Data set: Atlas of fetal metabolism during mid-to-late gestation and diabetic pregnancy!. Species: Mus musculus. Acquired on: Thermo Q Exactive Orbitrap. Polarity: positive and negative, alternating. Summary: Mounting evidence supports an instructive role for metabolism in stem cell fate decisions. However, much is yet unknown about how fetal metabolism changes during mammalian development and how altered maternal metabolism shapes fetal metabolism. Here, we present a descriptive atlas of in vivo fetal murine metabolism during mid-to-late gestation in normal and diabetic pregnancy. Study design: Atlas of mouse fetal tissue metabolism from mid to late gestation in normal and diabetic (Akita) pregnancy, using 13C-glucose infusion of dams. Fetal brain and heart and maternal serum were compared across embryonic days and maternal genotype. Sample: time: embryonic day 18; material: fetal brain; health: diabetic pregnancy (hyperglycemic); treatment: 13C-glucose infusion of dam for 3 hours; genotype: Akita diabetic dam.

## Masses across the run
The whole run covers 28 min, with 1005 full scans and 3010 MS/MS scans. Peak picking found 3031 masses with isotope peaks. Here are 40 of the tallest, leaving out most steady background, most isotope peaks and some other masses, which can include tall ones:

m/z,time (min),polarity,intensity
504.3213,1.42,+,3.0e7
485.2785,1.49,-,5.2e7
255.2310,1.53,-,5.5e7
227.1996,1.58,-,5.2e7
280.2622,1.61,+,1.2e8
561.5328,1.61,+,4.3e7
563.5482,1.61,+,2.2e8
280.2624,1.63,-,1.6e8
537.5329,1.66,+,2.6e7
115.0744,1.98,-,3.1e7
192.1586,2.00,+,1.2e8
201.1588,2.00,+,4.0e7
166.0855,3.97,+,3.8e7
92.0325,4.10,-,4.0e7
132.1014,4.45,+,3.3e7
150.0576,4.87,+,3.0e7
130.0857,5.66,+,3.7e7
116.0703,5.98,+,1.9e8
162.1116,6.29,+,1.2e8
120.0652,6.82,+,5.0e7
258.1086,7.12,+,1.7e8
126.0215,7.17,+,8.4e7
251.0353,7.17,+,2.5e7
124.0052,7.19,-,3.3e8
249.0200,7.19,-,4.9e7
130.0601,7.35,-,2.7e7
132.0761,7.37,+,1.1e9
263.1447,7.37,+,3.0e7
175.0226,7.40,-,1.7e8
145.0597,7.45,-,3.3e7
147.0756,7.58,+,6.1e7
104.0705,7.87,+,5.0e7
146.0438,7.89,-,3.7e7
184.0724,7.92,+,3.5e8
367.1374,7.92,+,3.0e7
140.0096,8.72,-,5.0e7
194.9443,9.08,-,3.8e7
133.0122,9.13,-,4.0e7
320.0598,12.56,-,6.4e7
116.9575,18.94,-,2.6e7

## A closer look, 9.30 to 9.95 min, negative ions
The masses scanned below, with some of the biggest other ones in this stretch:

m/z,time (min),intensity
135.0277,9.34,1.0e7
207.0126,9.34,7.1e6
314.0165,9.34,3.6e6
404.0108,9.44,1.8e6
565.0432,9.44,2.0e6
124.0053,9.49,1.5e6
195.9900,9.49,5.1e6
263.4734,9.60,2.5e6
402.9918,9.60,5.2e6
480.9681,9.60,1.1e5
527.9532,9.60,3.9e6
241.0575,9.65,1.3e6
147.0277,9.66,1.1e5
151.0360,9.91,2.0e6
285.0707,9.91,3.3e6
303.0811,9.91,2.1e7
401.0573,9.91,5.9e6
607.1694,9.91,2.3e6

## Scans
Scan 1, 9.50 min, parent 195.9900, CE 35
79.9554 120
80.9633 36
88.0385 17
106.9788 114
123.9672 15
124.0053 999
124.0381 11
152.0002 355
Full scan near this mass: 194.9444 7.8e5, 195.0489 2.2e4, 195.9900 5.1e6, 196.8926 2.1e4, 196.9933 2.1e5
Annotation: C4H6NO6S-; most likely C4H7NO6S as [M-H]-. No structure assigned. Some main peaks are unassigned, so the spectrum may be mixed.

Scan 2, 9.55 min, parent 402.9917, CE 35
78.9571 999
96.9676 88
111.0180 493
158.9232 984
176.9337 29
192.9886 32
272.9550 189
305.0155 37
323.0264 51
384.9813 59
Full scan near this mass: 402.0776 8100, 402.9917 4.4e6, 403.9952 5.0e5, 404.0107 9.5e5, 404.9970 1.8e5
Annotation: The ion is C9H13N2O12P2-. Some main peaks are unassigned, so the spectrum may be mixed.

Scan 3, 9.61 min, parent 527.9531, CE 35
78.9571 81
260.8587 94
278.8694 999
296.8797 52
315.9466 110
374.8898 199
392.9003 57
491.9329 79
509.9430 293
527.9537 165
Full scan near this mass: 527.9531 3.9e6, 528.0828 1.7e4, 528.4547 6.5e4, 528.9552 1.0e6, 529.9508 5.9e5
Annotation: Likely inorganic or metal-containing ion. Estimated probability 0.80.

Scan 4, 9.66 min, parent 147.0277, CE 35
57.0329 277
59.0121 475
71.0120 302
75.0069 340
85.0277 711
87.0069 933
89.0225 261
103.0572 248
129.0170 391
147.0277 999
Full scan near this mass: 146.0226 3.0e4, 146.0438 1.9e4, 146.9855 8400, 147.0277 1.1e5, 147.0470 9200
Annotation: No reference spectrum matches. Formula: undetermined. Precursor loses H2O to 129.0170, C2H4O2 to 87.0069.

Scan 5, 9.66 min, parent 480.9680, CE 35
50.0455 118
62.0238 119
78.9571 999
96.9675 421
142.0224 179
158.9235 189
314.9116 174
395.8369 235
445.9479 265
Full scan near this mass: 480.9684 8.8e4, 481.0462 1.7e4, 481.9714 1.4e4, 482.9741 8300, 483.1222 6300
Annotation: Likely inorganic or metal-containing ion. A better scan would help confirm this. Estimated probability 0.78.

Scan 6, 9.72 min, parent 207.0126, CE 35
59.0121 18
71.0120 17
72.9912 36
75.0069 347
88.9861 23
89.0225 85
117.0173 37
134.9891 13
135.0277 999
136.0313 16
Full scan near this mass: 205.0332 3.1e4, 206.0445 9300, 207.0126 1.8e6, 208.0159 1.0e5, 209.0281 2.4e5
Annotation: Best ion formula, uncertain: C6H7O8-. A better scan would help confirm this. Some main peaks are unassigned, so the spectrum may be mixed.

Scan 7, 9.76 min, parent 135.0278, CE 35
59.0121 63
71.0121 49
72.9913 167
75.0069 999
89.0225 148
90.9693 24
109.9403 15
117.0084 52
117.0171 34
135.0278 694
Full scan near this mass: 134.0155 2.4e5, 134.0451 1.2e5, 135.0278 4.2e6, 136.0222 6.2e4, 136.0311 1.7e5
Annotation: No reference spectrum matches. Formula: undetermined. Precursor loses CH2O2 to 89.0225, C2H4O2 to 75.0069.

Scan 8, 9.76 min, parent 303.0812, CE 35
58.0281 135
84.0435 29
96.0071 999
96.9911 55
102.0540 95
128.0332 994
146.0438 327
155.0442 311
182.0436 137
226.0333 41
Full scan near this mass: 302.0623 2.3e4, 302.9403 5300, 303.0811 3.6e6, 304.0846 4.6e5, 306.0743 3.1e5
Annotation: [M-H]- of C11H16N2O8; probably spaglumic acid, CC(=O)NC(CC(=O)O)C(=O)NC(CCC(=O)O)C(=O)O or a near isomer.

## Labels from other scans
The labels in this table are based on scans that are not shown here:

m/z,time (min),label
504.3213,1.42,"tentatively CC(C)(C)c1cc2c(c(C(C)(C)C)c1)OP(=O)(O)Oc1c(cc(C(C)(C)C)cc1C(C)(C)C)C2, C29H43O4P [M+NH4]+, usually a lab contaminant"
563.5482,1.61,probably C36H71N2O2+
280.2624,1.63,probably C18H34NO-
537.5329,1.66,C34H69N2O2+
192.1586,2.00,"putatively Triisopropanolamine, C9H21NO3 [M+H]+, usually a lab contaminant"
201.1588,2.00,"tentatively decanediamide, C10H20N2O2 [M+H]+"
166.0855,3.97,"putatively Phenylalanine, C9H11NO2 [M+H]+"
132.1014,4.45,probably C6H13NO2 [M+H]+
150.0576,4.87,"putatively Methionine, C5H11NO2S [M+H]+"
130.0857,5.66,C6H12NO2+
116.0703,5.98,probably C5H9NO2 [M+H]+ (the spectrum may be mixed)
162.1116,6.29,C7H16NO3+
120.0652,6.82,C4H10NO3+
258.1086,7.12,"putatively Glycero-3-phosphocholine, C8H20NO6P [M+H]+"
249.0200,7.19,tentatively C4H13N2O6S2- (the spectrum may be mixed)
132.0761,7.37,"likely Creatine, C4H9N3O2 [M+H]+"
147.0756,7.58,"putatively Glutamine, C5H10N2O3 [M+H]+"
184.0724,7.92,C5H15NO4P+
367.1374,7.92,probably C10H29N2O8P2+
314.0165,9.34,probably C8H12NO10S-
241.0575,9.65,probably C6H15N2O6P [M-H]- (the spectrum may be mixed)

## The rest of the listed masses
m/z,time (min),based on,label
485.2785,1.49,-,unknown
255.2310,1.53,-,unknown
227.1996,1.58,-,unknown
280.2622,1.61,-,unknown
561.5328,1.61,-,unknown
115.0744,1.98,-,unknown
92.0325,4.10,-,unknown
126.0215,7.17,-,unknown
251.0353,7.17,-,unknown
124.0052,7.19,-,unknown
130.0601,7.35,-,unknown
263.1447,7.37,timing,probably [2M+H]+ of the molecule that gives 132.0761 (likely Creatine)
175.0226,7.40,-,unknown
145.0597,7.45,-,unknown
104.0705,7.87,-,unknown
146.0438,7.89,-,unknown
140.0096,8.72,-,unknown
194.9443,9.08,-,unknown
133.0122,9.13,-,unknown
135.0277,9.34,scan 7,unknown
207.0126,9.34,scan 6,tentatively C6H7O8- (the spectrum may be mixed)
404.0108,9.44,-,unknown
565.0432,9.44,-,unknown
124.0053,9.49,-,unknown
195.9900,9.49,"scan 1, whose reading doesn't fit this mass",unknown
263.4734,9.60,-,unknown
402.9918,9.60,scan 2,probably C9H13N2O12P2- (the spectrum may be mixed)
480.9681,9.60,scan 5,probably an inorganic or metal-containing ion
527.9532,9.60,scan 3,probably an inorganic or metal-containing ion
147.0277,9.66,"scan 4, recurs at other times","unknown (perhaps background, or a peak's tail)"
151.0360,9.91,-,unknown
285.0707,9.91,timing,probably [M-H-H2O]- of the molecule that gives 303.0811 (likely spaglumic acid or an isomer)
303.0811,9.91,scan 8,"likely spaglumic acid or an isomer, C11H16N2O8 [M-H]-"
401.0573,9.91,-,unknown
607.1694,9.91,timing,probably [2M-H]- of the molecule that gives 303.0811 (likely spaglumic acid or an isomer)
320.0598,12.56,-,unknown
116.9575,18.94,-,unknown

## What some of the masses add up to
- At 7.37 min, 2 masses probably come from one molecule, likely Creatine (C4H9N3O2): 132.0761 [M+H]+ and 263.1447 [2M+H]+.
- At 9.91 min, 3 masses probably come from one molecule, likely spaglumic acid or an isomer (C11H16N2O8): 303.0811 [M-H]-, 285.0707 [M-H-H2O]- and 607.1694 [2M-H]-.